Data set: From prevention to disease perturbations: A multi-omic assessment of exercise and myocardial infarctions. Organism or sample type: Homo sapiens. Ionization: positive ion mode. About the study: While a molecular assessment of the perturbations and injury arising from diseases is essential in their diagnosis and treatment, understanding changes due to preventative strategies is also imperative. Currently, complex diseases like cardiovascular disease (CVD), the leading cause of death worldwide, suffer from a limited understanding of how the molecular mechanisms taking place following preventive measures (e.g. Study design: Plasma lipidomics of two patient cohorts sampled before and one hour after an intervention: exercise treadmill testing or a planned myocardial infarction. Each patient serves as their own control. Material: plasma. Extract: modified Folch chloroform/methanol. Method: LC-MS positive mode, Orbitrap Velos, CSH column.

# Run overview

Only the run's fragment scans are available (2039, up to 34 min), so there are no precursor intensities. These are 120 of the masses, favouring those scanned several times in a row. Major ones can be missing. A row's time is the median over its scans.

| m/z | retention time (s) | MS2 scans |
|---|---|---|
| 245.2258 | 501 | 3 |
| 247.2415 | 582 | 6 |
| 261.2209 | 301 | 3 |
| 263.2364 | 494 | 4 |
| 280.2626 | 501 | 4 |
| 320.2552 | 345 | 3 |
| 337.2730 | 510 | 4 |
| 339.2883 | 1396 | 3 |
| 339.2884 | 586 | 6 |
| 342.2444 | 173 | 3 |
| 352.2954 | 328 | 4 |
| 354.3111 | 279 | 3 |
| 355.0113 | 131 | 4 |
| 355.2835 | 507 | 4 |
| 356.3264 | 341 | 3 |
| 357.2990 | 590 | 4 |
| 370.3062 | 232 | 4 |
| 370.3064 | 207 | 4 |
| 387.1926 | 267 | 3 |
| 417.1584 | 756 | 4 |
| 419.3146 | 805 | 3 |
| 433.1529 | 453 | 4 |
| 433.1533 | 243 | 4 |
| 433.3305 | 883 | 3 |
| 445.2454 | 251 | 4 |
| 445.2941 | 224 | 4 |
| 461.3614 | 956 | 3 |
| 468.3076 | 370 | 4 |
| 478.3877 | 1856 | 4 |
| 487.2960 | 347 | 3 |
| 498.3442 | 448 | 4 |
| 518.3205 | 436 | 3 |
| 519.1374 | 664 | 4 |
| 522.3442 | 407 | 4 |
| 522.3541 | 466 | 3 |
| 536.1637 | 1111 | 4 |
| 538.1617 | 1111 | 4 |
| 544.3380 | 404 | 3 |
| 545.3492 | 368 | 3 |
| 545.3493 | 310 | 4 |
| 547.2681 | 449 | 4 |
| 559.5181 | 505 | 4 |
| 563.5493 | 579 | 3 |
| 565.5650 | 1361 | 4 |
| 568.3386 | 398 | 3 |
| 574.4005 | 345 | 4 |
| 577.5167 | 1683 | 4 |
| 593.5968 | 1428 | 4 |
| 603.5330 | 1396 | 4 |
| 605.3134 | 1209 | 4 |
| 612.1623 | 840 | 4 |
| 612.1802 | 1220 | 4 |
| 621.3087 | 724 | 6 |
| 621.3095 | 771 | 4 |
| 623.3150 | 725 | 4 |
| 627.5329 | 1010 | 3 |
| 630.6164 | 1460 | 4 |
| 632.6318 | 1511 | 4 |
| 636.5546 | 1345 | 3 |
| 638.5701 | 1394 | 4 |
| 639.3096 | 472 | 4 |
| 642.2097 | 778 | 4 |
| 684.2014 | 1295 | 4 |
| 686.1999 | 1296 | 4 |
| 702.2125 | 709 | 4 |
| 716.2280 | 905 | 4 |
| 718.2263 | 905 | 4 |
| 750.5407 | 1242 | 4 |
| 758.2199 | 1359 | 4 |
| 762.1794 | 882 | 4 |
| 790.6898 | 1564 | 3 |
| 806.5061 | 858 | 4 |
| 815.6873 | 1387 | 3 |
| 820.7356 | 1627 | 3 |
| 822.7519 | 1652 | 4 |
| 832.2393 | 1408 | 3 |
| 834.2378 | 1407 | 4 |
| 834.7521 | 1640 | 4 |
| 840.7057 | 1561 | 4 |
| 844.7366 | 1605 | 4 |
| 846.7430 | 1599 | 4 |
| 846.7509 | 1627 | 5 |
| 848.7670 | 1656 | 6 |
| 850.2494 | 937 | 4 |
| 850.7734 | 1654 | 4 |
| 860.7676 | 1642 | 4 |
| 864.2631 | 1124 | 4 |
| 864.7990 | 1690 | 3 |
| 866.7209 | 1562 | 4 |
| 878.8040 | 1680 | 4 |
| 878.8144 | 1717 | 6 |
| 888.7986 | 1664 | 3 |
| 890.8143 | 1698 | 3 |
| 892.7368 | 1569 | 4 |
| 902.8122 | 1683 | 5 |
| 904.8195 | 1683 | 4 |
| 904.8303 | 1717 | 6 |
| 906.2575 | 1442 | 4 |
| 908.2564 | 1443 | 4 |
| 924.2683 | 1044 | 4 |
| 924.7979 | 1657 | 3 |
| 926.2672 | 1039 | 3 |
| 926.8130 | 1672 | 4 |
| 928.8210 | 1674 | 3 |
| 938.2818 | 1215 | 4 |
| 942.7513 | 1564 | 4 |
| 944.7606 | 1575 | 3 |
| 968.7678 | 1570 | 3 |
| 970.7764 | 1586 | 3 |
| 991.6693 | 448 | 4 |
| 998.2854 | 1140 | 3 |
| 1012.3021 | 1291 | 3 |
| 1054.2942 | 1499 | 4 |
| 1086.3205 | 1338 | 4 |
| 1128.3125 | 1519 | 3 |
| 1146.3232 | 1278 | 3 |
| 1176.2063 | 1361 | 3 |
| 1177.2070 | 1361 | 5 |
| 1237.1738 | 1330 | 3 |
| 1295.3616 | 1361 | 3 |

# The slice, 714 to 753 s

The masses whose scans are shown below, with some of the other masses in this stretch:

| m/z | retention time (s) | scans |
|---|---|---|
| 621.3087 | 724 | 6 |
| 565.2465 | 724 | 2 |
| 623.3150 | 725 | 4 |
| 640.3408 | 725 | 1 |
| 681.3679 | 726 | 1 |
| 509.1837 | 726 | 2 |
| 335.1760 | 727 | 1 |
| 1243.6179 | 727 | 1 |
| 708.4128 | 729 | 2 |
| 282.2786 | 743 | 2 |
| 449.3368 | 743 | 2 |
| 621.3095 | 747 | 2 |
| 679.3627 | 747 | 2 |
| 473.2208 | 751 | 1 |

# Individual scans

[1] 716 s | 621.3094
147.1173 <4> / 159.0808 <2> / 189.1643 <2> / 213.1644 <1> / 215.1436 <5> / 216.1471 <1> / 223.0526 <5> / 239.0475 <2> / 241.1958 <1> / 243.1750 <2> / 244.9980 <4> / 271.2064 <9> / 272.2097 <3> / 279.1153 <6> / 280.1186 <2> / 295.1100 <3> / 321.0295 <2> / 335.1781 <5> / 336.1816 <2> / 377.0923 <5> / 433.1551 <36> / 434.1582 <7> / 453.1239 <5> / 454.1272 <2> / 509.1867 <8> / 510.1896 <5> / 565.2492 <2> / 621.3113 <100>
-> Ion C33H51O7P2+, likely [M+H]+ of C33H50O7P2; structure open. This scan alone may not settle the call.
Peak assignments: 147.1173 C11H15+; 159.0808 C11H11O+; 189.1643 C14H21+; 215.1436 C15H19O+; 223.0526 C11H12O3P+; 239.0475 C11H12O4P+; 243.1750 C17H23O+; 244.9980 C5H11O7P2+; 271.2064 C19H27O+; 279.1153 C15H20O3P+; 295.1100 C15H20O4P+; 321.0295 C11H15O7P2+; 377.0923 C15H23O7P2+; 433.1551 C19H31O7P2+ loss of C14H20; 453.1239 C21H27O7P2+ loss of C12H24; 509.1867 C25H35O7P2+ loss of C8H16; 565.2492 C29H43O7P2+ loss of C4H8; 621.3113 C33H51O7P2+ (precursor)
Chance of each structure for C33H50O7P2 [M+H]+: CC(C)(C)c1ccc(OP2OCC3(CO2)COP(=O)(Oc2ccc(C(C)(C)C)cc2C(C)(C)C)OC3)c(C(C)(C)C)c1 (29%); CC(C)(C)c1ccc(OP2(=O)OCC3(CO2)COP(=O)(c2ccc(C(C)(C)C)cc2C(C)(C)C)OC3)c(C(C)(C)C)c1 (in silico) (3%); other (68%)

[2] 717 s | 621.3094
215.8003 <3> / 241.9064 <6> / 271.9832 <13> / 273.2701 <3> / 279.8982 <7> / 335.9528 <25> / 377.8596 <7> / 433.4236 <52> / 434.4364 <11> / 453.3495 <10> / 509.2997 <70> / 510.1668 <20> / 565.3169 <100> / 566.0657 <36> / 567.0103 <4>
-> Ion formula C33H51O7P2+; adduct and structure open. This scan alone may not settle the call.

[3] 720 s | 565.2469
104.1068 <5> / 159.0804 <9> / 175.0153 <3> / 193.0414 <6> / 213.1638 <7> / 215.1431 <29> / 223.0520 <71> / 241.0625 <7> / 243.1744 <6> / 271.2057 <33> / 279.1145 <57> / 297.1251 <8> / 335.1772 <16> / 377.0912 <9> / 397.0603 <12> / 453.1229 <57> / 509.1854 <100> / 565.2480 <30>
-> Ion formula probably C29H43O7P2+.
Peak assignments: 159.0804 C11H11O+; 213.1638 C16H21+; 215.1431 C15H19O+; 223.0520 C11H12O3P+; 241.0625 C11H14O4P+; 243.1744 C17H23O+; 271.2057 C19H27O+; 279.1145 C15H20O3P+; 297.1251 C15H22O4P+; 335.1772 C19H28O3P+; 377.0912 C15H23O7P2+ loss of C14H20; 397.0603 C17H19O7P2+ loss of C12H24; 453.1229 C21H27O7P2+ loss of C8H16; 509.1854 C25H35O7P2+ loss of C4H8; 565.2480 C29H43O7P2+ (precursor)

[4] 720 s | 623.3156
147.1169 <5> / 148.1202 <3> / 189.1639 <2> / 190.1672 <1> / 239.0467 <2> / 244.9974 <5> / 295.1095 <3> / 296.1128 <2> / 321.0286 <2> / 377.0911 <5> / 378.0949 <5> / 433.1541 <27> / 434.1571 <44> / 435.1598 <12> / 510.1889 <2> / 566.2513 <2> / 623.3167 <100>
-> Ion formula probably C33H51O7P2+. The selected precursor is its M+2 isotope peak.

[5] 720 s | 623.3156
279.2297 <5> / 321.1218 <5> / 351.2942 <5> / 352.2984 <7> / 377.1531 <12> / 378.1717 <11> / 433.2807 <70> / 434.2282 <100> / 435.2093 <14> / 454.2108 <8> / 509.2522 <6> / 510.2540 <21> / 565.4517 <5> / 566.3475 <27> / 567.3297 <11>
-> Ion formula probably C33H51O7P2+. The selected precursor is its M+2 isotope peak.

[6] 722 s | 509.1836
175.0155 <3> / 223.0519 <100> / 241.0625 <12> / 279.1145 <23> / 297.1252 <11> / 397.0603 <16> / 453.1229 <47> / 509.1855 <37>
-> Likely metal adduct ion.

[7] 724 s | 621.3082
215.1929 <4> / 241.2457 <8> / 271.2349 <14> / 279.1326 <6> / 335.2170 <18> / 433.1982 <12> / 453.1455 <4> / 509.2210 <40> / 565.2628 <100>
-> Ion formula C33H51O7P2+; adduct and structure open. This scan alone may not settle the call.

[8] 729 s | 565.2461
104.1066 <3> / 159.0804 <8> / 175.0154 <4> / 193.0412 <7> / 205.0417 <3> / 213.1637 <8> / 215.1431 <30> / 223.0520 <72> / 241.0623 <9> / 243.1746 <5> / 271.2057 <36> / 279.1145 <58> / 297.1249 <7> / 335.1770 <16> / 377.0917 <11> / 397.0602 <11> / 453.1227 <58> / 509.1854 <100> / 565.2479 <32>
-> Ion formula probably C29H43O7P2+.
Peak assignments: 159.0804 C11H11O+; 213.1637 C16H21+; 215.1431 C15H19O+; 223.0520 C11H12O3P+; 241.0623 C11H14O4P+; 243.1746 C17H23O+; 271.2057 C19H27O+; 279.1145 C15H20O3P+; 297.1249 C15H22O4P+; 335.1770 C19H28O3P+; 377.0917 C15H23O7P2+ loss of C14H20; 397.0602 C17H19O7P2+ loss of C12H24; 453.1227 C21H27O7P2+ loss of C8H16; 509.1854 C25H35O7P2+ loss of C4H8; 565.2479 C29H43O7P2+ (precursor)

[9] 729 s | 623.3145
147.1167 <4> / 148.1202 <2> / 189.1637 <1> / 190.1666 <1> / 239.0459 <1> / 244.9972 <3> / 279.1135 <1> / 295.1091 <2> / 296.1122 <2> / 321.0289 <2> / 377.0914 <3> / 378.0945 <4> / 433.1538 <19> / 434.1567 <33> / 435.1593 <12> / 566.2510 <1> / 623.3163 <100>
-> Ion formula probably C33H51O7P2+. The selected precursor is its M+2 isotope peak.

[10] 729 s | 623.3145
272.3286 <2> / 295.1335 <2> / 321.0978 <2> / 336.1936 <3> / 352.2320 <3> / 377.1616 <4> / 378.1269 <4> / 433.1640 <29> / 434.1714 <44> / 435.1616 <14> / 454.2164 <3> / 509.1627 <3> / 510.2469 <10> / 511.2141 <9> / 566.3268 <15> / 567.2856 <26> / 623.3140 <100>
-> Ion formula probably C33H51O7P2+. The selected precursor is its M+2 isotope peak.

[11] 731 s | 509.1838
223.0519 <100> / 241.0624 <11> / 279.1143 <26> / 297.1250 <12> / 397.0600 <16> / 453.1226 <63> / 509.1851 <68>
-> Likely metal adduct ion.

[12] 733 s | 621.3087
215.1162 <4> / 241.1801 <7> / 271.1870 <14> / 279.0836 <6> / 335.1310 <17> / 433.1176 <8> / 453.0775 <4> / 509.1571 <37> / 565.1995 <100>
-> Ion formula C33H51O7P2+; adduct and structure open. This scan alone may not settle the call. Some main peaks are unassigned, so the spectrum may be mixed.

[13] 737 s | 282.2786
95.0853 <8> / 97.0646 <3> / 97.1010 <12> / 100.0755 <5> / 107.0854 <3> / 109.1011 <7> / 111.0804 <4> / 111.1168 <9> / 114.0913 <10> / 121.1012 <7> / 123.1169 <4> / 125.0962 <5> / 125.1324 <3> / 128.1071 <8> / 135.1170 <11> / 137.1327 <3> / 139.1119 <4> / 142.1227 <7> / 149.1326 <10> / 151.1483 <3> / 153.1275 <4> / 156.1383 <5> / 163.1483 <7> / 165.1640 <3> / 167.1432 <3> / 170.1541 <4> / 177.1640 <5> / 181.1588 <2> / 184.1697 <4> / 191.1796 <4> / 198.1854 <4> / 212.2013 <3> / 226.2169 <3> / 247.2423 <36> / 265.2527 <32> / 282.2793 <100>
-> Tentatively the lipid FA 18:1 amide (C18H35NO, [M+H]+).
Peak assignments: 95.0853 C7H11+ loss of C11H25NO; 97.0646 C6H9O+ loss of C12H27N; 97.1010 C7H13+ loss of C11H23NO; 100.0755 C5H10NO+ loss of C13H26; 107.0854 C8H11+; 109.1011 C8H13+ loss of C10H23NO; 111.0804 C7H11O+ loss of C11H25N; 111.1168 C8H15+ loss of C10H21NO; 114.0913 C6H12NO+ loss of C12H24; 121.1012 C9H13+; 123.1169 C9H15+ loss of C9H21NO; 125.0962 C8H13O+ loss of C10H23N; 125.1324 C9H17+ loss of C9H19NO; 128.1071 C7H14NO+ loss of C11H22; 135.1170 C10H15+; 137.1327 C10H17+ loss of C8H19NO; 139.1119 C9H15O+ loss of C9H21N; 142.1227 C8H16NO+ loss of C10H20; 149.1326 C11H17+; 151.1483 C11H19+ loss of C7H17NO; 153.1275 C10H17O+ loss of C8H19N; 156.1383 C9H18NO+ loss of C9H18; 165.1640 C12H21+ loss of C6H15NO; 167.1432 C11H19O+ loss of C7H17N; 170.1541 C10H20NO+ loss of C8H16; 181.1588 C12H21O+ loss of C6H15N; 184.1697 C11H22NO+ loss of C7H14; 198.1854 C12H24NO+ loss of C6H12; 212.2013 C13H26NO+ loss of C5H10; 226.2169 C14H28NO+ loss of C4H8; 247.2423 C18H31+ loss of H2O + NH3; 265.2527 C18H33O+ loss of NH3; 282.2793 C18H36NO+ (precursor)

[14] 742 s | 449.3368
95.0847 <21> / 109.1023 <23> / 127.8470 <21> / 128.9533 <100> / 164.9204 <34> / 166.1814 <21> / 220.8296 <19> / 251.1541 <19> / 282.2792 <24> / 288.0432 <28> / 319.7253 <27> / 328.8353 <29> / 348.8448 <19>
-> Ion formula probably C26H45N2O4+. This scan alone may not settle the call.

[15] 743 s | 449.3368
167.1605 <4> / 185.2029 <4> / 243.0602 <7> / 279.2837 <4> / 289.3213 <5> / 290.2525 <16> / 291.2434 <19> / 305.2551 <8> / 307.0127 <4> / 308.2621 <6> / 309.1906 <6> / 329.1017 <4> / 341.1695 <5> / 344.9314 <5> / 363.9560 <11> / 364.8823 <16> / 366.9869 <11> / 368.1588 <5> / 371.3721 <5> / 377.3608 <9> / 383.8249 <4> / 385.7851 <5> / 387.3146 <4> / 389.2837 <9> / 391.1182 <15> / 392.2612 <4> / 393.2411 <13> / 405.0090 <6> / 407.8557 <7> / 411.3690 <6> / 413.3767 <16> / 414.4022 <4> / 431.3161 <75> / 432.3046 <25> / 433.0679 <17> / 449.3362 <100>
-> Ion formula probably C26H45N2O4+. This scan alone may not settle the call.

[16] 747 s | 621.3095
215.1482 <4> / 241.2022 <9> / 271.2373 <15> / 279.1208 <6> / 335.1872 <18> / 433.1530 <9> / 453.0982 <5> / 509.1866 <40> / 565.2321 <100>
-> Ion formula C33H51O7P2+; adduct and structure open. This scan alone may not settle the call. Some main peaks are unassigned, so the spectrum may be mixed.

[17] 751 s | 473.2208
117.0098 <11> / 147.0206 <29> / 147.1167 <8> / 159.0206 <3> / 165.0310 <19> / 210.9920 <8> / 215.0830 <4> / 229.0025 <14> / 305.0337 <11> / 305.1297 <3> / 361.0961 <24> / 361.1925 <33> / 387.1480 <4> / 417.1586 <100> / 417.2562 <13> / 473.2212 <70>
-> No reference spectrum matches. No confident formula. Precursor loses C4H8 to 417.1586. By mass alone: 147.1167 C11H15+.

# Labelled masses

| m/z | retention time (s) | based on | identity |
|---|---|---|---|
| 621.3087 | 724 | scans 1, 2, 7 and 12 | probably C33H50O7P2 [M+H]+ |
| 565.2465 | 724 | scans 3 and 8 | tentatively C29H43O7P2+ |
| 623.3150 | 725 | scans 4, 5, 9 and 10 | perhaps an isotope peak of C33H51O7P2+ |
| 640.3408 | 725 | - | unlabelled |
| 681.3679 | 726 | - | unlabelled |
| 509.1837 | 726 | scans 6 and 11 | probably a metal adduct ion |
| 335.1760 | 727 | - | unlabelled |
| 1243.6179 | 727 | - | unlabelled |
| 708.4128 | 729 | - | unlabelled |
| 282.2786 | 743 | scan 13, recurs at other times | tentatively FA 18:1 amide, C18H35NO [M+H]+, usually a lab contaminant (perhaps background, or a peak's tail) |
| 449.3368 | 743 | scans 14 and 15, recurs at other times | tentatively C26H45N2O4+ (perhaps background, or a peak's tail) |
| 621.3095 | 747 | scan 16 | probably C33H51O7P2+ (the spectrum may be mixed) |
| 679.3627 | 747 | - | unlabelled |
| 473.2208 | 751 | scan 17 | unlabelled |